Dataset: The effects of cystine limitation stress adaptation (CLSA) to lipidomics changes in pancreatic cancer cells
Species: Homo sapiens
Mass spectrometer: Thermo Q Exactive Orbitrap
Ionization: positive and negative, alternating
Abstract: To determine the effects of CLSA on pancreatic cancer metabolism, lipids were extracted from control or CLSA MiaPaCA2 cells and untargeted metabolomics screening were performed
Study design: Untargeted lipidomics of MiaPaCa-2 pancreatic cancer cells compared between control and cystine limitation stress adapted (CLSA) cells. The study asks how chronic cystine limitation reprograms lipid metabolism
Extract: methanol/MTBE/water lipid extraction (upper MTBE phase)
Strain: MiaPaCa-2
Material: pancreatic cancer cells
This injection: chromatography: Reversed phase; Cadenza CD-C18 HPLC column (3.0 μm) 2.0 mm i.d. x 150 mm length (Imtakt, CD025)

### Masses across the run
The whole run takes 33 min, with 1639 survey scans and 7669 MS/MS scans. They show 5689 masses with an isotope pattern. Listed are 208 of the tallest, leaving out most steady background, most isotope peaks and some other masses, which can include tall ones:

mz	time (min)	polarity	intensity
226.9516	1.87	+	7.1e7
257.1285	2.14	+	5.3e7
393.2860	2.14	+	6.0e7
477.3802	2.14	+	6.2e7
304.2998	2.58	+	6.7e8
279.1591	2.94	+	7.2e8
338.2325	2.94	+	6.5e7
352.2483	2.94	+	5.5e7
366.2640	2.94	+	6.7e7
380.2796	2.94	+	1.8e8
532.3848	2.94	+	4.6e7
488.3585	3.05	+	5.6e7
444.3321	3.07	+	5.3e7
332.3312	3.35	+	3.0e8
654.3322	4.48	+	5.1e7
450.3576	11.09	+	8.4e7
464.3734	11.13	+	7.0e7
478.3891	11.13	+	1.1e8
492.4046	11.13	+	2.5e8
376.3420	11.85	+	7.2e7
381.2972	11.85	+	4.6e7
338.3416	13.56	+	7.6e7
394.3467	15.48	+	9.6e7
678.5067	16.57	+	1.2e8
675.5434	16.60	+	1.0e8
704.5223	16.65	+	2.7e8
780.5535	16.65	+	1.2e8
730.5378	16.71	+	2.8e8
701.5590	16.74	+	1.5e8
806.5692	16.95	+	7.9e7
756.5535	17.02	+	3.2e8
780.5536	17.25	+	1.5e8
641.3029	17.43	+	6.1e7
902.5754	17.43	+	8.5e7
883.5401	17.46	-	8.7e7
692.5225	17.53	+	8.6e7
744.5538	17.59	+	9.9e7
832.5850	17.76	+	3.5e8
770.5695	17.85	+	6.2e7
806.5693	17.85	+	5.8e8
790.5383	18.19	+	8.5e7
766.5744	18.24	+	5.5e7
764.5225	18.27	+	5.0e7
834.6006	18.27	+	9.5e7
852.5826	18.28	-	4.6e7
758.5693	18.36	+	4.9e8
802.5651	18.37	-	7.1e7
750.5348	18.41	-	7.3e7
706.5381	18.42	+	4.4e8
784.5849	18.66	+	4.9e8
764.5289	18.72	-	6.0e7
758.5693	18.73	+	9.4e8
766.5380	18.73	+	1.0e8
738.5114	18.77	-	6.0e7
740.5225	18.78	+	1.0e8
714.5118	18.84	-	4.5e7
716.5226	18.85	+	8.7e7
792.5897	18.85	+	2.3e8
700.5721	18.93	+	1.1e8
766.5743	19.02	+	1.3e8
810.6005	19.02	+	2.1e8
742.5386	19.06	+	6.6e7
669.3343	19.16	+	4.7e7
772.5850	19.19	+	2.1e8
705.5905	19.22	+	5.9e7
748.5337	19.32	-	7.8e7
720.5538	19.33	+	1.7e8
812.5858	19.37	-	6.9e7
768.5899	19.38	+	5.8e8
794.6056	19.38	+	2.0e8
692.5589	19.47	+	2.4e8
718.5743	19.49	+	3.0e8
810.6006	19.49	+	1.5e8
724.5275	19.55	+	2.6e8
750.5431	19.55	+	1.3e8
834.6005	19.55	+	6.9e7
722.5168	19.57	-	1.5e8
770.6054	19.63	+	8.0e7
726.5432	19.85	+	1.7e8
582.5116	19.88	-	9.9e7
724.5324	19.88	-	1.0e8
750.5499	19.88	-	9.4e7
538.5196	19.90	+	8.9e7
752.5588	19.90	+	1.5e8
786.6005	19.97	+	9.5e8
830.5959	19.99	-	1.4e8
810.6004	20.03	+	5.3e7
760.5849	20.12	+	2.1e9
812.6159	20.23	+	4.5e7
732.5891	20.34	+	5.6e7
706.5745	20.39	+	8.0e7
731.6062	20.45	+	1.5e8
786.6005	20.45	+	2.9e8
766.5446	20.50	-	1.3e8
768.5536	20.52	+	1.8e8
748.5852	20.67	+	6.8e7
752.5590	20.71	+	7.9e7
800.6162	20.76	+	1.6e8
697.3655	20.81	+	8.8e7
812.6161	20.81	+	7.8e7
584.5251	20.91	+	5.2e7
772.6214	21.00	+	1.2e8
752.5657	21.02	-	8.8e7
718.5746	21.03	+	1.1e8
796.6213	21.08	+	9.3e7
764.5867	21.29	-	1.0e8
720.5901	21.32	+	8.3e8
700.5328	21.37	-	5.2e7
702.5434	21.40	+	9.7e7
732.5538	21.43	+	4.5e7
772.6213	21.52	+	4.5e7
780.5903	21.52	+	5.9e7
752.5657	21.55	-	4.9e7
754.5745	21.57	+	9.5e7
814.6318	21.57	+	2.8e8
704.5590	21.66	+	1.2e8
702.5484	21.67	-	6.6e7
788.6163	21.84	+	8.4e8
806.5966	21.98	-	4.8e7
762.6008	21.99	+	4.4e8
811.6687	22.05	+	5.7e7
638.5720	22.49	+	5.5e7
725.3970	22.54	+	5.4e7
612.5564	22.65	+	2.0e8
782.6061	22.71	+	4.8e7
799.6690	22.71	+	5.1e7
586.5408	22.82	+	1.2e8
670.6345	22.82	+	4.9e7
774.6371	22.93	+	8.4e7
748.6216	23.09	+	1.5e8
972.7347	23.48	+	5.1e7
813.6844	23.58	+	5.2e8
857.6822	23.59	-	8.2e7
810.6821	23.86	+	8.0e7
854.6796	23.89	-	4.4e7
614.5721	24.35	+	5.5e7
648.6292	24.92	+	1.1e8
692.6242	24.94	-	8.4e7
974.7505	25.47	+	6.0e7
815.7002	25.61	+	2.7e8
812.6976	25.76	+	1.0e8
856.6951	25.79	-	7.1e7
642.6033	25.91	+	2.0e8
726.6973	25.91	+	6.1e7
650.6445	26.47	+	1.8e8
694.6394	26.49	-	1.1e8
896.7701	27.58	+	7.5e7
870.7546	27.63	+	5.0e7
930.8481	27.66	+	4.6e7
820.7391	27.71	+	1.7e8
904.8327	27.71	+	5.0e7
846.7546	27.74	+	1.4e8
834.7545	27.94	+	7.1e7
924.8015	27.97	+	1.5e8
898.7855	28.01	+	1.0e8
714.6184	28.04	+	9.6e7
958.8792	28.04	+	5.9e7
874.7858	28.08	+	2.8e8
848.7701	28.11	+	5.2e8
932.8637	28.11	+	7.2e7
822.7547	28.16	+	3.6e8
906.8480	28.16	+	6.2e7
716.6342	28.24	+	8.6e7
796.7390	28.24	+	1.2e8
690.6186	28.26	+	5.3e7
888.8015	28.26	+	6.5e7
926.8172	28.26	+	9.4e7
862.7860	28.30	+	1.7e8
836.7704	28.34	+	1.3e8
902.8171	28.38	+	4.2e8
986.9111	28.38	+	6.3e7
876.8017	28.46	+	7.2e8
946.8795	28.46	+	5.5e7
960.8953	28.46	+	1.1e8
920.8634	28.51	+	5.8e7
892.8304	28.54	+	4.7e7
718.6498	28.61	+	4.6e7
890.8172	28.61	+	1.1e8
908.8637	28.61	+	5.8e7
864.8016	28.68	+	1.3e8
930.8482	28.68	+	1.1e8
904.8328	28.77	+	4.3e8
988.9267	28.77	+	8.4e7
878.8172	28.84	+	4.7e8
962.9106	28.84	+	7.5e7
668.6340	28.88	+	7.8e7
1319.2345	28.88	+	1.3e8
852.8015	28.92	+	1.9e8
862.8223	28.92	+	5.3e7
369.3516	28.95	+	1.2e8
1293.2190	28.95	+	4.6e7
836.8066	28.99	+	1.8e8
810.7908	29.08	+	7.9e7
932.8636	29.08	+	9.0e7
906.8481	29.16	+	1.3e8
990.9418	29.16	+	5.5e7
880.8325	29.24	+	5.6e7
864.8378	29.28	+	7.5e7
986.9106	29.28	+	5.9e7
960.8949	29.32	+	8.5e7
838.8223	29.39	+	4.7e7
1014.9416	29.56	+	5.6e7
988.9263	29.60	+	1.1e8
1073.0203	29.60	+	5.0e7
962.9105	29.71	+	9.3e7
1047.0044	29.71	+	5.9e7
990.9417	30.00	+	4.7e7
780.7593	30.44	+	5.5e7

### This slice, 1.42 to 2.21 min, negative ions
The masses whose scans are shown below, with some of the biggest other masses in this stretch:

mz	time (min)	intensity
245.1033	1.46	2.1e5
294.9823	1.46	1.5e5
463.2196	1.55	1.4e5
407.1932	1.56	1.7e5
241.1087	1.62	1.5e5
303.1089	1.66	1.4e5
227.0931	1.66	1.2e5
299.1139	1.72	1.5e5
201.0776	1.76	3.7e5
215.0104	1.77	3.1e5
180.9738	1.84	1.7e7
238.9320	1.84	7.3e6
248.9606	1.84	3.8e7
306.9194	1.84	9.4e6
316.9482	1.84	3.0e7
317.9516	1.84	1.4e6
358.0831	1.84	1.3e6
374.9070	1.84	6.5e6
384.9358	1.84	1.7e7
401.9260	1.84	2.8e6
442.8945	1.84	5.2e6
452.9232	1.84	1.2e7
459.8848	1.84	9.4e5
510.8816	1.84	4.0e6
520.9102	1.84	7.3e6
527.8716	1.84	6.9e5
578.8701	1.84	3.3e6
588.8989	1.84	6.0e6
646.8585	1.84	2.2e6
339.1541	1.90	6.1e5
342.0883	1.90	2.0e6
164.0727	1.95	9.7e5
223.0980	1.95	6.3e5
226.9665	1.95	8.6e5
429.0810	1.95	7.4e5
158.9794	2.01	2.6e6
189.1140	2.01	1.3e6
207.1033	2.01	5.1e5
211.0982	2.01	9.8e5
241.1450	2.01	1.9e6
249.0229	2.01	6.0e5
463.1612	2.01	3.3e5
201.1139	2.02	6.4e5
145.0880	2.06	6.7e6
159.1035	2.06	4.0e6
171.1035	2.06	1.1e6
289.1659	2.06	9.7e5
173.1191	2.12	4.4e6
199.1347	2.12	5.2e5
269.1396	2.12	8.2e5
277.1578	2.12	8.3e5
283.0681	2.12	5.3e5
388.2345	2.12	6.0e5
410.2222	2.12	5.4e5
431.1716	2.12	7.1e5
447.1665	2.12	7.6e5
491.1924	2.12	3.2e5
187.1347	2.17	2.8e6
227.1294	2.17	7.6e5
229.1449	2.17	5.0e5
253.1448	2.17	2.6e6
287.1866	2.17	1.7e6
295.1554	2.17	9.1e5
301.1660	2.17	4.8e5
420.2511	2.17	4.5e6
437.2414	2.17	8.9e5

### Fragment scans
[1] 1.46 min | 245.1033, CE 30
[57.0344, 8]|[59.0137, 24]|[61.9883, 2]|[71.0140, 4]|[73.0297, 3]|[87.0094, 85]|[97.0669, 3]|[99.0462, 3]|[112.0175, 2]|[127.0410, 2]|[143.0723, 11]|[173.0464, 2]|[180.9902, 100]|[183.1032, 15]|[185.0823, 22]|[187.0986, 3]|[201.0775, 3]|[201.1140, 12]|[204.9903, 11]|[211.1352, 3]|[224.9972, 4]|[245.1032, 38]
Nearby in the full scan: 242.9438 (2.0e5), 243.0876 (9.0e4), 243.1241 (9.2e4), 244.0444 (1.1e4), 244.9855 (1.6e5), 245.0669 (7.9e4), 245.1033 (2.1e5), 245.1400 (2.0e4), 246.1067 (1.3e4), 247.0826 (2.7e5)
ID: The ion is C11H17O6-. Confidence 1.00. The spectrum may be mixed.

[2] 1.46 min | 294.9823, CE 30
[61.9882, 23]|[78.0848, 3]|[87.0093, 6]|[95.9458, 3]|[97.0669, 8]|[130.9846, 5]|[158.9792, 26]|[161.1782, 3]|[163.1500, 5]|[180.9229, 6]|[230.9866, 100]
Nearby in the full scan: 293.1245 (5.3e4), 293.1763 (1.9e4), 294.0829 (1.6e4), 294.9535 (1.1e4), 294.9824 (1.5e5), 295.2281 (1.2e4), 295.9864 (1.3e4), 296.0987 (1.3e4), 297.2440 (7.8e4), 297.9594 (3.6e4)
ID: Reads as inorganic or metal-containing ion. Confidence 0.80.

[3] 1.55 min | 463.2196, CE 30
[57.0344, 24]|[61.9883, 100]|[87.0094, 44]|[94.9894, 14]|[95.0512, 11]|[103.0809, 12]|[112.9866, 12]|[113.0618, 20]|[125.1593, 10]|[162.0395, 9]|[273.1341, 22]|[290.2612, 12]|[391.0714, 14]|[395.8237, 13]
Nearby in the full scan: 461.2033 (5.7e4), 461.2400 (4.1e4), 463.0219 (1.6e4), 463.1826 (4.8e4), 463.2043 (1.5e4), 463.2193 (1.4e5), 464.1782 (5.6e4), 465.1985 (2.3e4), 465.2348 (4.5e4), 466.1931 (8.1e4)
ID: Fragments with one fitting formula: 87.0094 C3H3O3-, 57.0344 C3H5O-. Formula: undetermined. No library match.

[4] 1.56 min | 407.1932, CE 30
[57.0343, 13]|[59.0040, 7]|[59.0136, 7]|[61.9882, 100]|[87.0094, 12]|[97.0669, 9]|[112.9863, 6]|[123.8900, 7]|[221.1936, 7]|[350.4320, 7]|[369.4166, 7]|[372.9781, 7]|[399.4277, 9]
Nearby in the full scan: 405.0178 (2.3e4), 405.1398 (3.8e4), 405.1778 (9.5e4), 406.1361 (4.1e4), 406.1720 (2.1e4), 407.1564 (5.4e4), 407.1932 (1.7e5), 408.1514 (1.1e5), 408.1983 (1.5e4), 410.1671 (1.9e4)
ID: Fragments with one fitting formula: 87.0094 C3H3O3-, 59.0136 C2H3O2-, 57.0343 C3H5O-. Candidate ion formulas, none certain: C19H27N4O6-, score 0.11. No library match.

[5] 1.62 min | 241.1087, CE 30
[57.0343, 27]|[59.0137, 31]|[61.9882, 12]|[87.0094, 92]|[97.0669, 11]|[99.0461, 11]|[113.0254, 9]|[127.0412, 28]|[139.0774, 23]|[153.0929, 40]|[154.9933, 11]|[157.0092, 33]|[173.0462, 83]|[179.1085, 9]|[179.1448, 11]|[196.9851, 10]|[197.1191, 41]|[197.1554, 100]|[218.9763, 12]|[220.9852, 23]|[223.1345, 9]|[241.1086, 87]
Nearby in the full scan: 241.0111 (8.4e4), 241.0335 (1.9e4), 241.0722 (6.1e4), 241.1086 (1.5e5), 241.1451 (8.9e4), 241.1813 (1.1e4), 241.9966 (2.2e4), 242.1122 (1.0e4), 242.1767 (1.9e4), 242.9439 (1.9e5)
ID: Mass differences fit CO2 to 197.1191, C5H8 to 173.0462. Ion formula probably C12H17O5-. This spectrum alone may not be enough to confirm it. Confidence 0.66. The spectrum may be mixed.

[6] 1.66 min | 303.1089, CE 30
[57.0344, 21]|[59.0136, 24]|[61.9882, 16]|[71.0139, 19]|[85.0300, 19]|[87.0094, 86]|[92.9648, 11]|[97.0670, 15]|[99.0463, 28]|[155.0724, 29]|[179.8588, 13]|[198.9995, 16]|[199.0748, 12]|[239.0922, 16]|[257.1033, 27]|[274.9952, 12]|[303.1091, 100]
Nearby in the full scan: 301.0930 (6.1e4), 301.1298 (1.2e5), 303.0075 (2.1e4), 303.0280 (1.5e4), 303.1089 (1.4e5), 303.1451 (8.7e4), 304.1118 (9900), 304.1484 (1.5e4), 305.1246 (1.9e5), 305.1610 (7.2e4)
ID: Fragment formulas: 257.1033 C12H17O6-, 155.0724 C8H11O3-, 87.0094 C3H3O3-, 59.0136 C2H3O2-. The ion is C13H19O8-. Confidence 0.91.

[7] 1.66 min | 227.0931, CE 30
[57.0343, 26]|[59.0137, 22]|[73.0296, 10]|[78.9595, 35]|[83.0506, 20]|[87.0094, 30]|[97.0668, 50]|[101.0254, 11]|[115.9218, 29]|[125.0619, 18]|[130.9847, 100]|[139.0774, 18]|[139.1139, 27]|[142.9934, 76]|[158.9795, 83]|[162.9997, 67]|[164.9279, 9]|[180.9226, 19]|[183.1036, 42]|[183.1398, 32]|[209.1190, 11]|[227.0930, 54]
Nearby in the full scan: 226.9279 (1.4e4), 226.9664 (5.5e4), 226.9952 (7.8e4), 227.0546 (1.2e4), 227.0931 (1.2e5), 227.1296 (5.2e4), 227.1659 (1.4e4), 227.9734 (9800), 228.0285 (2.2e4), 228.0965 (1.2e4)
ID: Mass differences fit CO2 to 183.1036. The ion is C11H15O5-. This ion alone may not settle the call. Some main peaks are unassigned, so the spectrum may be mixed. The spectrum may be mixed.

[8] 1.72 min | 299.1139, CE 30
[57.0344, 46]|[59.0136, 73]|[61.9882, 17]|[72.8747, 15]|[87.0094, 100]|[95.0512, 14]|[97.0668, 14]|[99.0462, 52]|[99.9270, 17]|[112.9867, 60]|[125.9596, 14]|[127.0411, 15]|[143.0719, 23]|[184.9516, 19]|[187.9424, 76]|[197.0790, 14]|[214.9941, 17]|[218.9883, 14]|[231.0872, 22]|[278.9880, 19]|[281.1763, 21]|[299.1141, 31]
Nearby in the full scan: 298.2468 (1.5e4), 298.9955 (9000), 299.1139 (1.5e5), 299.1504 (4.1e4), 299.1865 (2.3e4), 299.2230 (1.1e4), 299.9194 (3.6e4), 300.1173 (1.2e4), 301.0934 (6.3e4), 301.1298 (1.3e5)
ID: Fragments with one fitting formula: 143.0719 C7H11O3-, 87.0094 C3H3O3-, 59.0136 C2H3O2-, 57.0344 C3H5O-. Formula: undetermined. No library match.

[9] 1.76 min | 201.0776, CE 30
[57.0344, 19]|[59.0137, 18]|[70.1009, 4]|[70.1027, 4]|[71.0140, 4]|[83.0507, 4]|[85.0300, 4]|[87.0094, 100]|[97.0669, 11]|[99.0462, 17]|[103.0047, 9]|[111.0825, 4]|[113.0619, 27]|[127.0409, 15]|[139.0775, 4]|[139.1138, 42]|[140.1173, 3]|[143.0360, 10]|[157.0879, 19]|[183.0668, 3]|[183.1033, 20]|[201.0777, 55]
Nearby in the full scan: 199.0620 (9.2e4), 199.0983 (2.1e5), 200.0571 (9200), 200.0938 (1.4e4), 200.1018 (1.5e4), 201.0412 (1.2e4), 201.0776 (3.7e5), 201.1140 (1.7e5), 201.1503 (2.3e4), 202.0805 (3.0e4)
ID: Mass differences fit CO2 to 157.0879. Ion formula probably C9H13O5-. Confidence 0.85.

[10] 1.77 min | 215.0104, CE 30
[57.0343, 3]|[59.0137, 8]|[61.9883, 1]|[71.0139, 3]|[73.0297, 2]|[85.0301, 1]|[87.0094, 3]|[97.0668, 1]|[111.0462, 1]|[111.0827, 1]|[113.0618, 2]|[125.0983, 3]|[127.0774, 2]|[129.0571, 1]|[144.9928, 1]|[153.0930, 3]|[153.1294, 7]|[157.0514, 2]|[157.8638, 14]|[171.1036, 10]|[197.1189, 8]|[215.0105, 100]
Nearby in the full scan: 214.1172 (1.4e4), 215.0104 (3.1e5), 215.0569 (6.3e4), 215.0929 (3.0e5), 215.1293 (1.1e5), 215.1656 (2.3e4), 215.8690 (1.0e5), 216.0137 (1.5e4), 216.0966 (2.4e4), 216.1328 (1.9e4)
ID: Fragments with one fitting formula: 87.0094 C3H3O3-, 73.0297 C3H5O2-, 71.0139 C3H3O2-, 59.0137 C2H3O2-, 57.0343 C3H5O-. Formula: undetermined. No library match. The spectrum may be mixed.

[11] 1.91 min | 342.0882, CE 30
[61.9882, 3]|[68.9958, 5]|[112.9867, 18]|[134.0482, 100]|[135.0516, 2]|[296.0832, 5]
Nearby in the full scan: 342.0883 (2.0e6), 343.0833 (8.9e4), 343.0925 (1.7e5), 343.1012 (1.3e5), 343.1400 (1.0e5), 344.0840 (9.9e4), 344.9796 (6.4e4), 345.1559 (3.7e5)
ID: Likely 5'-methylthioadenosine, CSCC1OC(n2cnc3c(N)ncnc32)C(O)C1O (C11H15N5O3S, [M+HCOO]-). Confidence 0.82. Class: 5'-deoxyribonucleosides.
Ranked candidates for C11H15N5O3S [M+HCOO]-:
- 5'-methylthioadenosine, CSCC1OC(n2cnc3c(N)ncnc32)C(O)C1O: 82%
- something else: 18%

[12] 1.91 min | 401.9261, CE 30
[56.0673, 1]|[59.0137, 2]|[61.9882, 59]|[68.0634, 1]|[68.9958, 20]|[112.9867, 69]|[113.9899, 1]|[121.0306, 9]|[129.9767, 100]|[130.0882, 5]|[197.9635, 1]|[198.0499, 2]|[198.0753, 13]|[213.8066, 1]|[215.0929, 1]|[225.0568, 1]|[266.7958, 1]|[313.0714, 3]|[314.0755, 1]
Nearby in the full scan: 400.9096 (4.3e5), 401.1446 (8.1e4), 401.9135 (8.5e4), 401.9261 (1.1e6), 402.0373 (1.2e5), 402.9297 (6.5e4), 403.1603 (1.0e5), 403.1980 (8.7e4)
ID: Reads as salt cluster ion (C5H5NO13Na5-). Confidence 0.97.

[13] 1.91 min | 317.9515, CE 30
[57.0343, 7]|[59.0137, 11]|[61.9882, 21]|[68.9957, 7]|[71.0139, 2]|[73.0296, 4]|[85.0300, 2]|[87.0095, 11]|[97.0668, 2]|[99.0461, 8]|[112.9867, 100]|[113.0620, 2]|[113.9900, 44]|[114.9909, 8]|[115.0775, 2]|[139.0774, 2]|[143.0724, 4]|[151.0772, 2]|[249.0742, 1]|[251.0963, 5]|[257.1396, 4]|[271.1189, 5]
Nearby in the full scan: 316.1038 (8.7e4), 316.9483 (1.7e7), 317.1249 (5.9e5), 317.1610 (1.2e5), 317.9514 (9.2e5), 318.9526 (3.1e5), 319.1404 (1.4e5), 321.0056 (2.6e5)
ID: Fragments with one fitting formula: 99.0461 C5H7O2-, 87.0095 C3H3O3-, 59.0137 C2H3O2-, 57.0343 C3H5O-. Formula: undetermined. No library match.

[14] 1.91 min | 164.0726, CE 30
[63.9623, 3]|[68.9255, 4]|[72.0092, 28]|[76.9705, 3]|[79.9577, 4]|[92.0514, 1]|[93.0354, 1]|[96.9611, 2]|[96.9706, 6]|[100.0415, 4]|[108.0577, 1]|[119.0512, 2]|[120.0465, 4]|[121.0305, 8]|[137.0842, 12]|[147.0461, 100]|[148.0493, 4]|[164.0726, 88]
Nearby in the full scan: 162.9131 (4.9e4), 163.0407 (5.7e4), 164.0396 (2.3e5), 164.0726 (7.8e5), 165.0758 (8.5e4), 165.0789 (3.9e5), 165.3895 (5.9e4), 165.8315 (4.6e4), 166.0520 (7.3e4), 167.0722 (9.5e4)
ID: Fragments: 147.0461 C9H7O2-, 121.0305 C7H5O2-, 119.0512 C8H7O-, 72.0092 C2H2NO2-. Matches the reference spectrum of Phenylalanine. Formula C9H11NO2, ion [M-H]-, structure NC(Cc1ccccc1)C(=O)O.

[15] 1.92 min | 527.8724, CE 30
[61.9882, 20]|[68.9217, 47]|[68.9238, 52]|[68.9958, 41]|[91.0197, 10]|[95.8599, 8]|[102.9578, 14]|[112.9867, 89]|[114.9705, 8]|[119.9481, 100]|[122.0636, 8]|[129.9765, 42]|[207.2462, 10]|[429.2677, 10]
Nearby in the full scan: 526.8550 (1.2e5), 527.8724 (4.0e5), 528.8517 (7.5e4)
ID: Reads as inorganic or metal-containing ion. Confidence 0.65.

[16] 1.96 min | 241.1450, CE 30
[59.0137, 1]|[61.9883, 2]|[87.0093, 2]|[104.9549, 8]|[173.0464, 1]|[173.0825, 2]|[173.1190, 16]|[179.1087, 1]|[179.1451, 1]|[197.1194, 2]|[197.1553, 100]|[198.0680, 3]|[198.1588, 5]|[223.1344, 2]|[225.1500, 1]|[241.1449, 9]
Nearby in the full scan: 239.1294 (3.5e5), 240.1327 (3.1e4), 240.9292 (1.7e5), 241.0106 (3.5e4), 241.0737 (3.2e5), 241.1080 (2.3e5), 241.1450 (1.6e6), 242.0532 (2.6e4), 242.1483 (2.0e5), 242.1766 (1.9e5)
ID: Likely formula C13H22O4 ([M-H]-, ion C13H21O4-). Confidence 0.96.

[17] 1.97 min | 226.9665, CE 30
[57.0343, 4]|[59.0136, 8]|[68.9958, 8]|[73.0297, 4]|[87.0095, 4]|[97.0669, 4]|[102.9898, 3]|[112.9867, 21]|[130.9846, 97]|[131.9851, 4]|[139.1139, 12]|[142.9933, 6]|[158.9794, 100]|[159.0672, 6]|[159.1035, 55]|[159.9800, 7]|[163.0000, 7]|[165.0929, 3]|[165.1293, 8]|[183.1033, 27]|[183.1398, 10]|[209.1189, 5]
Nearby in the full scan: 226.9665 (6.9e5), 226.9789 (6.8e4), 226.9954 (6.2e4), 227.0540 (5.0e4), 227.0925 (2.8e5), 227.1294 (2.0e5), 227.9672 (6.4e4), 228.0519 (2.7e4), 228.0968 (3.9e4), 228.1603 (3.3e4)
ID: Formula: undetermined. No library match.

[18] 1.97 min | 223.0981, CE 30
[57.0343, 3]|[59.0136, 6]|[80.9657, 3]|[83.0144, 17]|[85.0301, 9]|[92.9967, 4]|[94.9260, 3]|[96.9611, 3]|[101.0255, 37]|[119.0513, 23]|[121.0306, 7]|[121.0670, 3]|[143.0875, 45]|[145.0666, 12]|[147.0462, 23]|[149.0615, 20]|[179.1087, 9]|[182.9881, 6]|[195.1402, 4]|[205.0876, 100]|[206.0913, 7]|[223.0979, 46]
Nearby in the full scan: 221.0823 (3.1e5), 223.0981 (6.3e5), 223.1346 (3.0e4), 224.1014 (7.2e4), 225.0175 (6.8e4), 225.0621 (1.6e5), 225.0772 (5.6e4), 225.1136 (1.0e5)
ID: Mass differences fit H2O to 205.0876. Peaks explained: 205.0876 C12H13O3-, 149.0615 C9H9O2-, 147.0462 C9H7O2-, 143.0875 C11H11-, 119.0513 C8H7O-, 101.0255 C4H5O3-. Ion formula probably C12H15O4-. Confidence 0.80.

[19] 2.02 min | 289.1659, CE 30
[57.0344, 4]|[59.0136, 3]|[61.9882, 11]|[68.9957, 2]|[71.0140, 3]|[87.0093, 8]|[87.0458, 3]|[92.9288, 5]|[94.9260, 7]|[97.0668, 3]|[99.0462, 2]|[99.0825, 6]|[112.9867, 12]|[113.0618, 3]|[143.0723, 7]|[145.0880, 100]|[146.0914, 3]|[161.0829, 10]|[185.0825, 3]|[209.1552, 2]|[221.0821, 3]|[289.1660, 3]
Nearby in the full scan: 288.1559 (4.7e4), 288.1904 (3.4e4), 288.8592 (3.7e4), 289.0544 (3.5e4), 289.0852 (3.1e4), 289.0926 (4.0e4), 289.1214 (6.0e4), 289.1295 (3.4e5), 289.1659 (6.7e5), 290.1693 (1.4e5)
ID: Ion formula probably C14H25O6-. Confidence 0.53.

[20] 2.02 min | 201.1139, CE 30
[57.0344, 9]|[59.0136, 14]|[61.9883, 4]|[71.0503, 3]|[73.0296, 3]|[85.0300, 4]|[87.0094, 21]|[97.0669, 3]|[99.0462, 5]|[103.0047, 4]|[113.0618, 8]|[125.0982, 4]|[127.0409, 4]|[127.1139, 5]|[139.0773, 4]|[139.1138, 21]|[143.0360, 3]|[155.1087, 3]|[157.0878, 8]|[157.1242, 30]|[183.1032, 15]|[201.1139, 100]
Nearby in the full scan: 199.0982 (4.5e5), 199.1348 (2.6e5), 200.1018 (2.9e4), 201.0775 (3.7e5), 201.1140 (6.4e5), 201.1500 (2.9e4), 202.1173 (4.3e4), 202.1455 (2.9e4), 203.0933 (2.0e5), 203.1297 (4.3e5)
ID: Peaks explained: 157.1242 C9H17O2-, 139.1138 C9H15O-, 87.0094 C3H3O3-. The ion is C10H17O4-. Confidence 1.00.

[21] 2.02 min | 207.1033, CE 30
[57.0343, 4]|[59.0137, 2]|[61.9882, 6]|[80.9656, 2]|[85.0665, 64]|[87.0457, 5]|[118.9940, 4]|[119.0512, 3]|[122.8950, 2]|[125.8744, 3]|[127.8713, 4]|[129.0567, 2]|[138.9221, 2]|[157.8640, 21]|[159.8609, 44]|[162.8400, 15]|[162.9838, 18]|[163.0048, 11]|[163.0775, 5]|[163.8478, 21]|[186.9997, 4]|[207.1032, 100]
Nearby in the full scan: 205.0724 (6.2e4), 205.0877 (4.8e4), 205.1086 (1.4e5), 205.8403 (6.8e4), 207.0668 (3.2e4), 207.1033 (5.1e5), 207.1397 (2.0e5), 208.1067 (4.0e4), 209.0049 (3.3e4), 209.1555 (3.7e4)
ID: Ion formula probably C12H15O3-.

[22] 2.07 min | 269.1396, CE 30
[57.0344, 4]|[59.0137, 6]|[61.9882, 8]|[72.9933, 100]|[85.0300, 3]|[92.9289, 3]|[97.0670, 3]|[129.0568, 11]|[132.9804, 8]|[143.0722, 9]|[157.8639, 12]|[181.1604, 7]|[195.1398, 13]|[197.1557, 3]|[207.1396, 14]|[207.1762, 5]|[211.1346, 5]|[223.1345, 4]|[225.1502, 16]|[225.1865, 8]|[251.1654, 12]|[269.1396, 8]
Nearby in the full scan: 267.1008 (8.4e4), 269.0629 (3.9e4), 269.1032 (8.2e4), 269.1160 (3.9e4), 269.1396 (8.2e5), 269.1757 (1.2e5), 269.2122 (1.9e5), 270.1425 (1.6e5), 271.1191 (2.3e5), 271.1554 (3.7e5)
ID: Likely formula C14H22O5 ([M-H]-, ion C14H21O5-). Confidence 0.93.
Ranked candidates for C14H22O5 [M-H]-:
- O=C(O)C(O)C(C(=O)O)C12CCCCC1CCCC2: 34%
- something else: 66%

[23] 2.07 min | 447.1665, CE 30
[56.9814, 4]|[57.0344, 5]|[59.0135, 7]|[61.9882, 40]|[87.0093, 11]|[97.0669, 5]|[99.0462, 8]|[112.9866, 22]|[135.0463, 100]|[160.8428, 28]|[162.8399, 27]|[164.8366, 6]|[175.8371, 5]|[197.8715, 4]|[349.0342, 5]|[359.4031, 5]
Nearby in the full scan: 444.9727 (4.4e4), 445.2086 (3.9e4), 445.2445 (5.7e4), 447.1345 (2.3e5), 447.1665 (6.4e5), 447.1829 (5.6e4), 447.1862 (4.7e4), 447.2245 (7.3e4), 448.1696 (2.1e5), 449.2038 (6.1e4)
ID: Fragments with one fitting formula: 87.0093 C3H3O3-, 59.0135 C2H3O2-, 57.0344 C3H5O-. Formula: undetermined. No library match.

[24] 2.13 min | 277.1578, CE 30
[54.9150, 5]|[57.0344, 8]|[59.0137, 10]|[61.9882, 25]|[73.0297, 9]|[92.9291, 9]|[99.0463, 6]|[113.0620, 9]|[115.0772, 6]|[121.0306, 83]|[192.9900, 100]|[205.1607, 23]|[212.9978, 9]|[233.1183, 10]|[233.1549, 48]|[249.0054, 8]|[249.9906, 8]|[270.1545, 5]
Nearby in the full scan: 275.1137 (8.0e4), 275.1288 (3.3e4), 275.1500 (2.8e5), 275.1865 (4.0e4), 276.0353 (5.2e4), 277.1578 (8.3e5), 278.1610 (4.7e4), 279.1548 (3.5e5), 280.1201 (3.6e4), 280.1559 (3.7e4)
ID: Fragments with one fitting formula: 115.0772 C6H11O2-, 73.0297 C3H5O2-, 59.0137 C2H3O2-, 57.0344 C3H5O-. Formula: undetermined. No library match.

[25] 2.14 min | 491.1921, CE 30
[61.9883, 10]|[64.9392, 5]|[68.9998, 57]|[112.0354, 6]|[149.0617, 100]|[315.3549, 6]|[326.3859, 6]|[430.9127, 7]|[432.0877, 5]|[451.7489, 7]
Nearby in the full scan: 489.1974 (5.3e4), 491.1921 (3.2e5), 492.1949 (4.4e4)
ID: Ion formula probably C25H31O10-. This scan alone may not settle the call. Confidence 0.88.

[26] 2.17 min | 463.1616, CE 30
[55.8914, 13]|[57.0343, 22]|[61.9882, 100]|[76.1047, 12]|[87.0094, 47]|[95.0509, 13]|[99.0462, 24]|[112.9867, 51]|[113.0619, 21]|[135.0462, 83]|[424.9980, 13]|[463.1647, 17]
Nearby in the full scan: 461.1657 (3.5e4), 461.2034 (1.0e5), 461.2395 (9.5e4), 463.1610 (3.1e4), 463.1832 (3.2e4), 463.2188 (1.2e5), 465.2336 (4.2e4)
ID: Fragments with one fitting formula: 95.0509 C6H7O-, 87.0094 C3H3O3-, 57.0343 C3H5O-. Formula: undetermined. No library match. The spectrum may be mixed.

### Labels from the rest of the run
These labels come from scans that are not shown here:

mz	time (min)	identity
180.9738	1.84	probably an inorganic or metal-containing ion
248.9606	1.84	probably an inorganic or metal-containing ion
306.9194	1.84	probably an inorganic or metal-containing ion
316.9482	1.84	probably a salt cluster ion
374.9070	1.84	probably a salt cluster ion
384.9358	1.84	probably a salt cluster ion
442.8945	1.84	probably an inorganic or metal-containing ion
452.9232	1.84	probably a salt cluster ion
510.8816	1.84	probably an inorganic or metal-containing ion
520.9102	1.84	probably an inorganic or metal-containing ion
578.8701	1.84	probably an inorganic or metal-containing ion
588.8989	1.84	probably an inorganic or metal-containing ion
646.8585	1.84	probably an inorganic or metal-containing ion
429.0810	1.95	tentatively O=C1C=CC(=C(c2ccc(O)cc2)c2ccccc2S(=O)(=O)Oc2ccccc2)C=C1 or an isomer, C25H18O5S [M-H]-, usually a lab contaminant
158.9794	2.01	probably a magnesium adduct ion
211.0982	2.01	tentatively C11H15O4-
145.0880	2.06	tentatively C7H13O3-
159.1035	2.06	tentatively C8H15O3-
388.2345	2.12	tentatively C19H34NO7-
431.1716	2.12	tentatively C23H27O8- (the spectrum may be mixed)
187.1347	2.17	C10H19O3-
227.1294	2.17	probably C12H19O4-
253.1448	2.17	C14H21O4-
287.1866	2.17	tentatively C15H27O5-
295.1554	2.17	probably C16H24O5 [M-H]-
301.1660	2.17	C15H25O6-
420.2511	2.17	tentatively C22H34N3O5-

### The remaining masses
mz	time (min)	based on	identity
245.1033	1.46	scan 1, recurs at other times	C11H17O6- (the spectrum may be mixed) (perhaps background, or a peak's tail)
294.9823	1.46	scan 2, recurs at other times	probably an inorganic or metal-containing ion (perhaps background, or a peak's tail)
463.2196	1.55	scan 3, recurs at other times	unknown (perhaps background, or a peak's tail)
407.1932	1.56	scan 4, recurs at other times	unknown (perhaps background, or a peak's tail)
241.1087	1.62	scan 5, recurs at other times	tentatively C12H17O5- (the spectrum may be mixed) (perhaps background, or a peak's tail)
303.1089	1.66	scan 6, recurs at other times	C13H19O8- (perhaps background, or a peak's tail)
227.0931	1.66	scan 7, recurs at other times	probably C11H15O5- (the spectrum may be mixed) (perhaps background, or a peak's tail)
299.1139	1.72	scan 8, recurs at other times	unknown (perhaps background, or a peak's tail)
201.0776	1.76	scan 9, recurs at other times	tentatively C9H13O5- (perhaps background, or a peak's tail)
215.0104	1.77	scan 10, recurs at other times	unknown (perhaps background, or a peak's tail)
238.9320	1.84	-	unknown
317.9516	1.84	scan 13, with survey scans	probably an isotope peak of 316.9482
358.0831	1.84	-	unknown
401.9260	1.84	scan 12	probably a salt cluster ion
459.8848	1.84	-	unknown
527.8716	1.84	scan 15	probably an inorganic or metal-containing ion
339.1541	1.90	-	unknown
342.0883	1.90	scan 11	likely 5'-methylthioadenosine, C11H15N5O3S [M+HCOO]-
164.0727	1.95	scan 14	putatively Phenylalanine, C9H11NO2 [M-H]-
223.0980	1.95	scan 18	tentatively C12H15O4-
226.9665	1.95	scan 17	unknown
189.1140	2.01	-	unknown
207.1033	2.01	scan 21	tentatively C12H15O3-
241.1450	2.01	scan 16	probably C13H22O4 [M-H]-
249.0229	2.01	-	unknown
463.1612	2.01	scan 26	unknown
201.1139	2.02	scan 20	C10H17O4-
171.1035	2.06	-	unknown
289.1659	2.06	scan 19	tentatively C14H25O6-
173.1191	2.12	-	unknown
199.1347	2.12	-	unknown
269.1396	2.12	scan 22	probably C14H22O5 [M-H]-
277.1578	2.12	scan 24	unknown
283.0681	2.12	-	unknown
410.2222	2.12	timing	probably [M+Cl]- of the molecule that gives 420.2511 (tentatively C21H33N3O3)
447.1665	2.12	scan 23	unknown
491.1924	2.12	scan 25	tentatively C25H31O10-
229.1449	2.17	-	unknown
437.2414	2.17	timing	probably [M+NO3]- of the molecule that gives 420.2511 (tentatively C21H33N3O3)

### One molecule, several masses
- At 2.17 min, 3 masses probably come from one molecule, C21H33N3O3: 420.2511 [M+HCOO]-, 410.2222 [M+Cl]- and 437.2414 [M+NO3]-.